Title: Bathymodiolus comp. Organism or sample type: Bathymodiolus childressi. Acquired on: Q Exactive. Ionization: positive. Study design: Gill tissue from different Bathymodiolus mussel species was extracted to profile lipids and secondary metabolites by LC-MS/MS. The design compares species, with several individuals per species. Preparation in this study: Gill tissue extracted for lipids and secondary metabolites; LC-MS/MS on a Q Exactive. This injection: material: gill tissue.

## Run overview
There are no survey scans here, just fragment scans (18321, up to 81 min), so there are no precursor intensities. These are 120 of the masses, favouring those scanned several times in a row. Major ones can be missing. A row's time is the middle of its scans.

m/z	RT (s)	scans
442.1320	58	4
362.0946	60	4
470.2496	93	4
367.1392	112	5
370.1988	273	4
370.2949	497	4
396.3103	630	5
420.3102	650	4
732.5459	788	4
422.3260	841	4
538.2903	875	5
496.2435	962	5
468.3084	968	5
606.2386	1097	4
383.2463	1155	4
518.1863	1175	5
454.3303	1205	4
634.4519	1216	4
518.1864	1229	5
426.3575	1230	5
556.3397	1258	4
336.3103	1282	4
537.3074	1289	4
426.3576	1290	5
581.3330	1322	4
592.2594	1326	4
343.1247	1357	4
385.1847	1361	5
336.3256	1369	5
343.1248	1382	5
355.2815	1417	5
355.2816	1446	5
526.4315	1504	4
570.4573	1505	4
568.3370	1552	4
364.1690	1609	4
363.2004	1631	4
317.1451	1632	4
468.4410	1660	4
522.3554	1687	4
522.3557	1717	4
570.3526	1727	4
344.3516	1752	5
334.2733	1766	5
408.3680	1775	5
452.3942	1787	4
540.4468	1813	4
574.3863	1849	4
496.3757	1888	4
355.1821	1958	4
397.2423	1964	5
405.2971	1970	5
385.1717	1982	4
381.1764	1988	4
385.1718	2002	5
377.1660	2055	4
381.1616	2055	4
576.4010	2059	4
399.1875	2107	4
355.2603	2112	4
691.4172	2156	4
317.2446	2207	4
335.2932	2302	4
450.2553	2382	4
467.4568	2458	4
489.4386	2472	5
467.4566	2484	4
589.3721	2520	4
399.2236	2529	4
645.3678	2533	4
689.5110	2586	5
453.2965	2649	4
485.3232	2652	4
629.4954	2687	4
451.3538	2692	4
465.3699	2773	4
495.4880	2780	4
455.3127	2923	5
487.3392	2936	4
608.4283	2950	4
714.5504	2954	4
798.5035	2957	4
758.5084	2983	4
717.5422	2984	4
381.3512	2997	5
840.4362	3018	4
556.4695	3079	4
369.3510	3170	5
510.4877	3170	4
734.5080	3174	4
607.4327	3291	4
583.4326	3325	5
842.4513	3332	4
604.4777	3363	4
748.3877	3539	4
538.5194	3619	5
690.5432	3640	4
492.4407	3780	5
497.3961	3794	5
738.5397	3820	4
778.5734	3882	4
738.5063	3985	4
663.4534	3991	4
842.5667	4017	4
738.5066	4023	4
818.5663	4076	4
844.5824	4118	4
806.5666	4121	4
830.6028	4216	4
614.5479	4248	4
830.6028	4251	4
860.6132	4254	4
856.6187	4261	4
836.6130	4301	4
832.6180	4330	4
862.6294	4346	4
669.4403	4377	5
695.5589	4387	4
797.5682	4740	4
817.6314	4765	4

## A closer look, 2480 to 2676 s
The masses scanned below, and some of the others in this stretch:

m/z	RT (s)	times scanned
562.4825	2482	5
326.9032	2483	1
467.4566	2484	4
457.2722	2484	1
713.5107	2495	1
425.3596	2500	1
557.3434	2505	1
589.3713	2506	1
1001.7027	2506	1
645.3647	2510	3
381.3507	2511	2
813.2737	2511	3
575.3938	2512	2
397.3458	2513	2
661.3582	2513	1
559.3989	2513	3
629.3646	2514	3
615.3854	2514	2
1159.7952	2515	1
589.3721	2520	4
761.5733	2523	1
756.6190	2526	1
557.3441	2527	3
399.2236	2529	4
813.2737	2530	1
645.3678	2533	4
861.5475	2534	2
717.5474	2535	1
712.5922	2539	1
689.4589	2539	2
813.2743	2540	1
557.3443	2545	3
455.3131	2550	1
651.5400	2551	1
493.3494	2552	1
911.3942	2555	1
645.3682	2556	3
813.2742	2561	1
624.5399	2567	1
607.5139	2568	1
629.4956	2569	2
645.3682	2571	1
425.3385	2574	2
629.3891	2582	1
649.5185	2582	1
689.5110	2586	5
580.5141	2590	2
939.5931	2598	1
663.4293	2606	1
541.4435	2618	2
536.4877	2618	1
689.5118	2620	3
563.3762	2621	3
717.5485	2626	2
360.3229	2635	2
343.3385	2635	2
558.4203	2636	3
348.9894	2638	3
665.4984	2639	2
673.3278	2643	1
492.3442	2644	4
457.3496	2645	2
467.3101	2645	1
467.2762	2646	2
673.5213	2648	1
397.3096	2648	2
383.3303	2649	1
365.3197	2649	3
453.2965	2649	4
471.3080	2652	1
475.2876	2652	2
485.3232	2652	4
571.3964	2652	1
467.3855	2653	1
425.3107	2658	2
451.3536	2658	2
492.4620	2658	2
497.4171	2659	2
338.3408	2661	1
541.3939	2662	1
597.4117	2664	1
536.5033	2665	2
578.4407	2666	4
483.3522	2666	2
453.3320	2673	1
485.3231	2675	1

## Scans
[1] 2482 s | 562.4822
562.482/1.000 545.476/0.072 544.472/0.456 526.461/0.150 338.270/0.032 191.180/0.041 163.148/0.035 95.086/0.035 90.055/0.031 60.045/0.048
C35H64NO4+; most likely C35H63NO4 as [M+H]+. No structure assigned. Estimated probability 0.99.
Peaks:
- 60.045 C2H6NO+
- 90.055 C3H8NO2+
- 95.086 C7H11+
- 163.148 C12H19+
- 191.180 C14H23+
- 338.270 C20H36NO3+
- 544.472 C35H62NO3+
- 562.482 C35H64NO4+ (precursor)
Chance of each structure for C35H63NO4 [M+H]+:
- 35-aminobacteriohopane-31,32,33,34-tetrol, CC(CC(O)C(O)C(O)C(O)CN)C1CCC2(C)C1CCC1(C)C2CCC2C3(C)CCCC(C)(C)C3CCC21C (0.16)
- CC(C(O)C(O)C(O)C(O)CN)C1CCC2(C)C1CCC1(C)C2CCC2C3(C)CCC(C)C(C)(C)C3CCC21C (in silico) (0.05)
- other (0.79)

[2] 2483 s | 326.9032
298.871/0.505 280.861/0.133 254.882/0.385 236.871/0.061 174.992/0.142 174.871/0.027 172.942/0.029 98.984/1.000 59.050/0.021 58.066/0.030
Reads as inorganic or metal-containing ion. Estimated probability 0.80.

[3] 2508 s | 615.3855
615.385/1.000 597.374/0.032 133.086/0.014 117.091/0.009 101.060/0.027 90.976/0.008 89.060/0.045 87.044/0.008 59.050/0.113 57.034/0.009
Ion formula probably C34H56NaO8+. Estimated probability 0.66.
Peaks:
- 57.034 C3H5O+
- 59.050 C3H7O+
- 87.044 C4H7O2+
- 101.060 C5H9O2+
- 117.091 C6H13O2+
- 615.385 C34H56NaO8+ (precursor)

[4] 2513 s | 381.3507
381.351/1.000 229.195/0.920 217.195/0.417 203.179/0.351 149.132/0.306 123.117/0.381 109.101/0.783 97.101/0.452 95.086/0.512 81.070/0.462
Composition C28H45+; not identified further. Estimated probability 0.98.
Peaks:
- 81.070 C6H9+
- 95.086 C7H11+
- 97.101 C7H13+
- 109.101 C8H13+
- 123.117 C9H15+
- 149.132 C11H17+
- 203.179 C15H23+
- 381.351 C28H45+ (precursor)

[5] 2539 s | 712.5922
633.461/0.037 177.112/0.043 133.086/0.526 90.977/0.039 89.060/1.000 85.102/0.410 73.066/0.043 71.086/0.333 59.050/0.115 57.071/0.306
C38H82NO10+; most likely C38H78O10 as [M+NH4]+. No structure assigned. Estimated probability 0.98. Likely class: Organooxygen compounds.
Peaks:
- 57.071 C4H9+
- 59.050 C3H7O+
- 71.086 C5H11+
- 73.066 C4H9O+
- 85.102 C6H13+
Chance of each structure for C38H78O10 [M+NH4]+:
- CCCCCCCCCCCCCCCCCCCCOCCOCCOCCOCCOCCOCCOCCOCCOCCO (in silico) (0.14)
- CCCCCCCCCCCCCCCCCCOCCOCCOCCOCCOCCOCCOCCOCCOCCOCC (0.05)
- CCCCCCCCCCCCCCCCCCOCC(C)OCC(C)OCCOCCOCCOCCOCCOCCOCCO (in silico) (0.03)
- other (0.78)

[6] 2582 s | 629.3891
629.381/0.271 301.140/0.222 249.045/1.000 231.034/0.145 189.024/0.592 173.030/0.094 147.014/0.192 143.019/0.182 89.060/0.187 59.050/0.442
Fragments with one fitting formula: 89.060 C4H9O2+, 59.050 C3H7O+.

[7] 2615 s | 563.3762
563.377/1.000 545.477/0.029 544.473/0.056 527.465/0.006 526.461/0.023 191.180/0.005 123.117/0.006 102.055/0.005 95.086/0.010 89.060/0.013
Composition C27H56NaO10+; not identified further. Another ion of the same compound would help confirm this.

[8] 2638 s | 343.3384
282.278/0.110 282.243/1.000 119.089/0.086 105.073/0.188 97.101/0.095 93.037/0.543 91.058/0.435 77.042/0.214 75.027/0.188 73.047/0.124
Fragments with one fitting formula: 97.101 C7H13+.

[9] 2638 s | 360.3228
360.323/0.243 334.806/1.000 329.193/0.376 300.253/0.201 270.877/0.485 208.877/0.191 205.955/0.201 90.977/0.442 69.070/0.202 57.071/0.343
Ion formula probably C22H43NNaO+. Another ion of the same compound would help confirm this.

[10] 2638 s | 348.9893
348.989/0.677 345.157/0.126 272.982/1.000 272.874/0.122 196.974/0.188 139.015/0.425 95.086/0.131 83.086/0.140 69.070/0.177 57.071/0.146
Composition C9H18Cl3NaO4P+; not identified further.

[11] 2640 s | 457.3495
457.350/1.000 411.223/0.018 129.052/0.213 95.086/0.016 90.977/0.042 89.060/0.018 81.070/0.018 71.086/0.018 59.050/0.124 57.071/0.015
Fragments with one fitting formula: 95.086 C7H11+, 89.060 C4H9O2+, 81.070 C6H9+, 71.086 C5H11+, 57.071 C4H9+.

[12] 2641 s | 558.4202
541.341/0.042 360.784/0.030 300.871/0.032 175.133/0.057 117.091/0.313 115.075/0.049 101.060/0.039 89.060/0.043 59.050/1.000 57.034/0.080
[M+NH4]+ of C27H56O10; best candidate, uncertain: PPG (9), CC(O)COC(C)COC(C)COC(C)COC(C)COC(C)COC(C)COC(C)COC(C)CO. Estimated probability 0.57. Likely class: Organooxygen compounds.
Peaks:
- 57.034 C3H5O+
- 59.050 C3H7O+
- 89.060 C4H9O2+
- 115.075 C6H11O2+
- 117.091 C6H13O2+
- 175.133 C9H19O3+
Chance of each structure for C27H56O10 [M+NH4]+:
- PPG (9), CC(O)COC(C)COC(C)COC(C)COC(C)COC(C)COC(C)COC(C)COC(C)CO (0.57)
- other (0.43)

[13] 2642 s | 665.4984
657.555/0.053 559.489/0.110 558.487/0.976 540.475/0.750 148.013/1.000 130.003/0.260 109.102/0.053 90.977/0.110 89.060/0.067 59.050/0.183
C36H71N2NaO5P+; most likely C36H71N2O5P as [M+Na]+. No structure assigned. Another ion of the same compound would help confirm this. Estimated probability 0.82.
Peaks:
- 59.050 C3H7O+
- 109.102 C8H13+
- 148.013 C2H8NNaO3P+
- 540.475 C34H63NNaO2+

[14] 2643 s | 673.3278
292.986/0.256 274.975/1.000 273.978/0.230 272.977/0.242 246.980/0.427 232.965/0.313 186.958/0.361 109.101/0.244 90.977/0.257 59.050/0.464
Fragments with one fitting formula: 109.101 C8H13+.

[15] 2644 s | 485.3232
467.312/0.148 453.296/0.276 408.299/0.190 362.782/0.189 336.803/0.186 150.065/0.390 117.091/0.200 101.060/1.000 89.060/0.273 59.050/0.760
Fragments with one fitting formula: 117.091 C6H13O2+, 101.060 C5H9O2+, 89.060 C4H9O2+, 59.050 C3H7O+.

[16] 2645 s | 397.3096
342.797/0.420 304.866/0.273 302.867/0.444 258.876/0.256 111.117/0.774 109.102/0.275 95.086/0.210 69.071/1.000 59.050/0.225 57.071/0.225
Fragments with one fitting formula: 111.117 C8H15+, 109.102 C8H13+, 95.086 C7H11+, 69.071 C5H9+.

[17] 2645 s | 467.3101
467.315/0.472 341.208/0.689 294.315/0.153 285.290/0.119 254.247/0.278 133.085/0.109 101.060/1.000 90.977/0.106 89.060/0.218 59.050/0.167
Fragments with one fitting formula: 101.060 C5H9O2+, 89.060 C4H9O2+.

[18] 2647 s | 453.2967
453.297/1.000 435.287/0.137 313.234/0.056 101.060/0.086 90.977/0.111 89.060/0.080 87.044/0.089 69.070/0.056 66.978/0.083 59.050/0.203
Losses from the precursor: H2O to 435.287. Fragments with one fitting formula: 101.060 C5H9O2+, 89.060 C4H9O2+, 87.044 C4H7O2+, 69.070 C5H9+, 59.050 C3H7O+.

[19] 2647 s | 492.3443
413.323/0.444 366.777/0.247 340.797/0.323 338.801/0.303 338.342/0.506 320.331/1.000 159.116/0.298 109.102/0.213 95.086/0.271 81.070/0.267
Composition C25H51NO6P+; not identified further. This scan alone may not settle the call.

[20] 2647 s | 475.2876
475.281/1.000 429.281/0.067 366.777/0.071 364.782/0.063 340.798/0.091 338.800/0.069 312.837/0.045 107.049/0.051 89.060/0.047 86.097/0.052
Fragments with one fitting formula: 107.049 C7H7O+, 89.060 C4H9O2+, 86.097 C5H12N+.

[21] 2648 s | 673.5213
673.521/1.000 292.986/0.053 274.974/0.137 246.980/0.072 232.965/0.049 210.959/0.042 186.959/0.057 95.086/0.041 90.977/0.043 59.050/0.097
Composition C36H74NaO9+; not identified further. Another ion of the same compound would help confirm this.

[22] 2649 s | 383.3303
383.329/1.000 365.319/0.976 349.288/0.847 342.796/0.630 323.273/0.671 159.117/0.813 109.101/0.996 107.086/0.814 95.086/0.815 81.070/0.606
Fragments with one fitting formula: 159.117 C12H15+, 109.101 C8H13+, 107.086 C8H11+, 95.086 C7H11+, 81.070 C6H9+.

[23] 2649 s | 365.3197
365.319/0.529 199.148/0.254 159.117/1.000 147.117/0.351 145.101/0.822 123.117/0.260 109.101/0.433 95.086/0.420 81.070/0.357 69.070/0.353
Composition C27H41+; not identified further. Estimated probability 0.99. Likely class: Steroids and steroid derivatives.
Peaks:
- 69.070 C5H9+
- 81.070 C6H9+
- 95.086 C7H11+
- 109.101 C8H13+
- 123.117 C9H15+
- 145.101 C11H13+
- 147.117 C11H15+
- 159.117 C12H15+
- 199.148 C15H19+
- 365.319 C27H41+ (precursor)
Chance of each structure for C27H44O2 [M+H-2H2O]+:
- CC(C)=CCCC(C)C1CCC2C3C(O)C=C4CC(O)CCC4(C)C3CCC12C (0.09)
- cholesta-5,7-dien-3beta,25-diol, CC(CCCC(C)(C)O)C1CCC2C3=CC=C4CC(O)CCC4(C)C3CCC21C (0.04)
- other (0.87)

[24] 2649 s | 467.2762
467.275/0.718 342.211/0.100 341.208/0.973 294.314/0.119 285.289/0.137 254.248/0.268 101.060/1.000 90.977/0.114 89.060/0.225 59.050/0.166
Ion formula probably C22H44O8P+. This spectrum alone may not be enough to confirm it.

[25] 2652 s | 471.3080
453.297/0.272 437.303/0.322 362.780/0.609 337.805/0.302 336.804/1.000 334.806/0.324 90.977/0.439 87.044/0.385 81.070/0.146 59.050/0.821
Ion formula probably C22H48O8P+. This spectrum alone may not be enough to confirm it.

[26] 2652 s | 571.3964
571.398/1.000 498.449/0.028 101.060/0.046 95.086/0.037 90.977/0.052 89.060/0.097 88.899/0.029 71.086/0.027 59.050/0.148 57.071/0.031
Fragments with one fitting formula: 101.060 C5H9O2+, 95.086 C7H11+, 89.060 C4H9O2+, 59.050 C3H7O+.

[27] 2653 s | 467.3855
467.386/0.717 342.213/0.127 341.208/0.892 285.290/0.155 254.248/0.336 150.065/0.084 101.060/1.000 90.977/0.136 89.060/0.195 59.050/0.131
Fragments with one fitting formula: 101.060 C5H9O2+, 89.060 C4H9O2+.

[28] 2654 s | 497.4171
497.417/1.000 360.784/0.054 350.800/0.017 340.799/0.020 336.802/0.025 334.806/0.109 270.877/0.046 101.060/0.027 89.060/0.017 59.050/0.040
Ion formula probably C28H58NaO5+. Another ion of the same compound would help confirm this.

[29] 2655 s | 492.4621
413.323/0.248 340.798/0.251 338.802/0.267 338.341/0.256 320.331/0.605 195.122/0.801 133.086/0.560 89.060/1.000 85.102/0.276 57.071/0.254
Tentatively 2-[2-[2-(2-icosoxyethoxy)ethoxy]ethoxy]ethanol, CCCCCCCCCCCCCCCCCCCCOCCOCCOCCOCCO or a related isomer (C28H58O5, [M+NH4]+). Estimated probability 0.51.
Peaks:
- 57.071 C4H9+
- 85.102 C6H13+
- 195.122 C8H19O5+
Chance of each structure for C28H58O5 [M+NH4]+:
- 2-[2-[2-(2-icosoxyethoxy)ethoxy]ethoxy]ethanol, CCCCCCCCCCCCCCCCCCCCOCCOCCOCCOCCO (0.35)
- other (0.65)

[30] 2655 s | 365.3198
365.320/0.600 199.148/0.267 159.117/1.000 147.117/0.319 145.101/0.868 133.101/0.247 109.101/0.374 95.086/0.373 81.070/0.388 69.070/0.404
Composition C27H41+; not identified further. Estimated probability 0.99. Likely class: Steroids and steroid derivatives.
Peaks:
- 69.070 C5H9+
- 81.070 C6H9+
- 95.086 C7H11+
- 109.101 C8H13+
- 133.101 C10H13+
- 145.101 C11H13+
- 147.117 C11H15+
- 159.117 C12H15+
- 199.148 C15H19+
- 365.320 C27H41+ (precursor)
Chance of each structure for C27H44O2 [M+H-2H2O]+:
- CC(C)=CCCC(C)C1CCC2C3C(O)C=C4CC(O)CCC4(C)C3CCC12C (0.09)
- cholesta-5,7-dien-3beta,25-diol, CC(CCCC(C)(C)O)C1CCC2C3=CC=C4CC(O)CCC4(C)C3CCC21C (0.04)
- other (0.87)

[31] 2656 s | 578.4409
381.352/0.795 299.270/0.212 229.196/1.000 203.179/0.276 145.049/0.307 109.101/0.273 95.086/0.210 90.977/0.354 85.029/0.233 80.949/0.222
C34H60NO6+; most likely C34H56O6 as [M+NH4]+. No structure assigned. Estimated probability 0.92.
Peaks:
- 85.029 C4H5O2+
- 95.086 C7H11+
- 109.101 C8H13+
- 145.049 C6H9O4+
- 203.179 C15H23+
- 229.196 C17H25+
- 381.352 C28H45+

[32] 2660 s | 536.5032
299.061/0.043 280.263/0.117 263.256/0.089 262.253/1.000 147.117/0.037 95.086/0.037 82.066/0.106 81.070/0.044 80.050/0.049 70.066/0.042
Composition C34H66NO3+; not identified further.

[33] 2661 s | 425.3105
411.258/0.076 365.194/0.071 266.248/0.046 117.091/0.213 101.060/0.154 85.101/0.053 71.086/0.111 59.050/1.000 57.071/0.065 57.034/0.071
Tentative: PPG (7) (C21H44O8, [M+H]+), CC(O)COC(C)COC(C)COC(C)COC(C)COC(C)COC(C)CO, or a close isomer.
Peaks:
- 57.034 C3H5O+
- 59.050 C3H7O+
- 117.091 C6H13O2+

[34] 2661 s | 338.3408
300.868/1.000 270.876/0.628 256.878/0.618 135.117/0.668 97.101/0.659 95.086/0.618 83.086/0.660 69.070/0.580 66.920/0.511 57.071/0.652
Composition C22H44NO+; not identified further. Estimated probability 0.99.
Peaks:
- 57.071 C4H9+
- 69.070 C5H9+
- 83.086 C6H11+
- 95.086 C7H11+
- 97.101 C7H13+
- 135.117 C10H15+

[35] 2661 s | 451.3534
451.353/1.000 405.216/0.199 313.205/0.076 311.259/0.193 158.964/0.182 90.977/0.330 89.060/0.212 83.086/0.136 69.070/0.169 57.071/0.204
Fragments with one fitting formula: 89.060 C4H9O2+, 83.086 C6H11+, 69.070 C5H9+.

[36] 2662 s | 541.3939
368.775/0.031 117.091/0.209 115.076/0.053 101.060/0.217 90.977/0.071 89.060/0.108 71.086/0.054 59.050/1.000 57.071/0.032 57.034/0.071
[M+H]+ of C27H56O10; best candidate, uncertain: PPG (9), CC(O)COC(C)COC(C)COC(C)COC(C)COC(C)COC(C)COC(C)COC(C)CO. Estimated probability 0.63. Likely class: Organooxygen compounds.
Peaks:
- 57.034 C3H5O+
- 59.050 C3H7O+
- 71.086 C5H11+
- 89.060 C4H9O2+
- 101.060 C5H9O2+
- 115.076 C6H11O2+
- 117.091 C6H13O2+
Chance of each structure for C27H56O10 [M+H]+:
- PPG (9), CC(O)COC(C)COC(C)COC(C)COC(C)COC(C)COC(C)COC(C)COC(C)CO (0.63)
- other (0.37)

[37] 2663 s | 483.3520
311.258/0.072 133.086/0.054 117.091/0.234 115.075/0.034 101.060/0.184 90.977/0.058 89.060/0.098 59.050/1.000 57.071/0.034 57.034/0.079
PPG (8), CC(O)COC(C)COC(C)COC(C)COC(C)COC(C)COC(C)COC(C)CO or a close isomer (C24H50O9, [M+H]+). Estimated probability 0.94.
Peaks:
- 57.034 C3H5O+
- 59.050 C3H7O+
- 89.060 C4H9O2+
- 101.060 C5H9O2+
- 117.091 C6H13O2+
- 133.086 C6H13O3+
Chance of each structure for C24H50O9 [M+H]+:
- PPG (8), CC(O)COC(C)COC(C)COC(C)COC(C)COC(C)COC(C)COC(C)CO (0.43)
- other (0.57)

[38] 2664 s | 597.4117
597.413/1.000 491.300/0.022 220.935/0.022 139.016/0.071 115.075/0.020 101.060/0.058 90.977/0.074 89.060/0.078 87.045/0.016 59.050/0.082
Ion formula probably C35H58NaO6+. Another ion of the same compound would help confirm this. Estimated probability 0.67.
Peaks:
- 59.050 C3H7O+
- 87.045 C4H7O2+
- 101.060 C5H9O2+
- 115.075 C6H11O2+
- 597.413 C35H58NaO6+ (precursor)

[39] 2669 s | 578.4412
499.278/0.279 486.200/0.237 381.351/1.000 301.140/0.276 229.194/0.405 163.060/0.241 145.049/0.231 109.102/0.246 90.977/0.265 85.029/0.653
C34H60NO6+; most likely C34H56O6 as [M+NH4]+. No structure assigned.

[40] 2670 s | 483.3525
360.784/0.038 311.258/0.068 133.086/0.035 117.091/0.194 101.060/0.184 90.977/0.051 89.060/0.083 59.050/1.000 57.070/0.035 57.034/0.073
[M+H]+ of C24H50O9. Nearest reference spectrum PPG (8), CC(O)COC(C)COC(C)COC(C)COC(C)COC(C)COC(C)COC(C)CO; the fit is partial, so an isomer is as likely.
Peaks:
- 57.034 C3H5O+
- 59.050 C3H7O+
- 117.091 C6H13O2+

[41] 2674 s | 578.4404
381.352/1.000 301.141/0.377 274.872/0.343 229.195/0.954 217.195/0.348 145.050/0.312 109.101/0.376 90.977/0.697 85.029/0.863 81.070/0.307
C34H60NO6+; most likely C34H56O6 as [M+NH4]+. No structure assigned. Estimated probability 0.96.
Peaks:
- 81.070 C6H9+
- 85.029 C4H5O2+
- 109.101 C8H13+
- 145.050 C6H9O4+
- 217.195 C16H25+
- 229.195 C17H25+
- 381.352 C28H45+

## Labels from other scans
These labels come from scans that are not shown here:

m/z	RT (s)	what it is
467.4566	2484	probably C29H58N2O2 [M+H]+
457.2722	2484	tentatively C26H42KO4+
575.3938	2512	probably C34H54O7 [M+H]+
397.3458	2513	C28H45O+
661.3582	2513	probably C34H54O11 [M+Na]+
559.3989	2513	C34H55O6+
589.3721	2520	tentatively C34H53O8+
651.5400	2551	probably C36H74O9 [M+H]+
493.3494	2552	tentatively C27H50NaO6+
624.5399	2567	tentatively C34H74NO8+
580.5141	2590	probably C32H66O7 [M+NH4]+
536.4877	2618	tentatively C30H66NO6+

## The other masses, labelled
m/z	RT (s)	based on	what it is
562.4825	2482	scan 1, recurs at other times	probably C35H63NO4 [M+H]+ (perhaps background, or a peak's tail)
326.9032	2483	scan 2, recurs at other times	probably an inorganic or metal-containing ion (perhaps background, or a peak's tail)
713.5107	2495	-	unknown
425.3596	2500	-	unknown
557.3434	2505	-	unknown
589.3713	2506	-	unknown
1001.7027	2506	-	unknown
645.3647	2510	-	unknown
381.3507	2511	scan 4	C28H45+
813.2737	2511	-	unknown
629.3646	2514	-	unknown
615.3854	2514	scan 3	tentatively C34H56NaO8+
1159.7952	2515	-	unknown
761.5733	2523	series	probably a PEG-type polymer or detergent, one of a series 44.026 Da apart in neutral mass
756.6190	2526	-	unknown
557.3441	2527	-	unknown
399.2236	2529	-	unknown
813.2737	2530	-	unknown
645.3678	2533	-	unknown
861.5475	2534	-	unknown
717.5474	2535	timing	probably [M+Na]+ of the molecule that gives 712.5922 (C38H78O10)
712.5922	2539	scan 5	probably C38H78O10 [M+NH4]+
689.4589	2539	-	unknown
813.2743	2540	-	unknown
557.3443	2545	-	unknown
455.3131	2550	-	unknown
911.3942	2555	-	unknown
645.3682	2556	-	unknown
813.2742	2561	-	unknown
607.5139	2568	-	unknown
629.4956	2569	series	probably a PEG-type polymer or detergent, one of a series 44.026 Da apart in neutral mass
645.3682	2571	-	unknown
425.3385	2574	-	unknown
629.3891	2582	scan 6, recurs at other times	unknown (perhaps background, or a peak's tail)
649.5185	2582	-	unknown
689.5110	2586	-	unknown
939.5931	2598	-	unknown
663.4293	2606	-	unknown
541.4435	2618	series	probably a PEG-type polymer or detergent, one of a series 44.026 Da apart in neutral mass
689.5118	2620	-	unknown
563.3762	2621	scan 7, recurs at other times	probably C27H56NaO10+ (perhaps background, or a peak's tail)
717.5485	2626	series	probably a PEG-type polymer or detergent, one of a series 44.026 Da apart in neutral mass
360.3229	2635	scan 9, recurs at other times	tentatively C22H43NNaO+ (perhaps background, or a peak's tail)
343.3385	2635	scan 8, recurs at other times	unknown (perhaps background, or a peak's tail)
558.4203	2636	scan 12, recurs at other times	tentatively PPG (9), C27H56O10 [M+NH4]+, usually a lab contaminant (perhaps background, or a peak's tail)
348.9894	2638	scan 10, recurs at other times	probably C9H18Cl3NaO4P+ (perhaps background, or a peak's tail)
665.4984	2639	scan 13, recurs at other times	probably C36H71N2O5P [M+Na]+ (perhaps background, or a peak's tail)
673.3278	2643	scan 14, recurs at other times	unknown (perhaps background, or a peak's tail)
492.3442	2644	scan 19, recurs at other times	probably C25H51NO6P+ (perhaps background, or a peak's tail)
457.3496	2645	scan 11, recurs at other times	unknown (perhaps background, or a peak's tail)
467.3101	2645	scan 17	unknown
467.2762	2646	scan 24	tentatively C22H44O8P+
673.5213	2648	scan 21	probably C36H74NaO9+, in a PEG-type series, so probably a contaminant
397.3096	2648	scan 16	unknown
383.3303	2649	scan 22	unknown
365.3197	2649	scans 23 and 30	C27H41+
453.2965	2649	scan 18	unknown
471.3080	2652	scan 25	tentatively C22H48O8P+
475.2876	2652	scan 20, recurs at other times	unknown (perhaps background, or a peak's tail)
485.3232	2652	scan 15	unknown
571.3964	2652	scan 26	unknown
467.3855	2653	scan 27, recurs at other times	unknown (perhaps background, or a peak's tail)
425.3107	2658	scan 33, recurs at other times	tentatively PPG (7) or an isomer, C21H44O8 [M+H]+, usually a lab contaminant (perhaps background, or a peak's tail)
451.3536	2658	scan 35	unknown
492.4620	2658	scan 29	tentatively 2-[2-[2-(2-icosoxyethoxy)ethoxy]ethoxy]ethanol or an isomer, C28H58O5 [M+NH4]+, usually a lab contaminant
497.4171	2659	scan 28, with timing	probably [M+Na]+ of the molecule that gives 492.4620 (C28H58O5), usually a lab contaminant
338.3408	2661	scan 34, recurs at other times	C22H44NO+ (perhaps background, or a peak's tail)
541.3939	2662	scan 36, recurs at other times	tentatively PPG (9), C27H56O10 [M+H]+, usually a lab contaminant (perhaps background, or a peak's tail)
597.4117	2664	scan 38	tentatively C35H58NaO6+
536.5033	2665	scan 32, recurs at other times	probably C34H66NO3+ (perhaps background, or a peak's tail)
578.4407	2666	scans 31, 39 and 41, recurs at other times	probably C34H56O6 [M+NH4]+ (perhaps background, or a peak's tail)
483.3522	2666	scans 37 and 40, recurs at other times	PPG (8) or an isomer, C24H50O9 [M+H]+, usually a lab contaminant (perhaps background, or a peak's tail)
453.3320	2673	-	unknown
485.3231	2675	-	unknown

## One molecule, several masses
- At 2539 s, 2 masses probably come from one molecule, C38H78O10: 712.5922 [M+NH4]+ and 717.5474 [M+Na]+.
- At 2658 s, 2 masses probably come from one molecule, tentatively 2-[2-[2-(2-icosoxyethoxy)ethoxy]ethoxy]ethanol or an isomer (C28H58O5), usually a lab contaminant: 492.4620 [M+NH4]+ and 497.4171 [M+Na]+.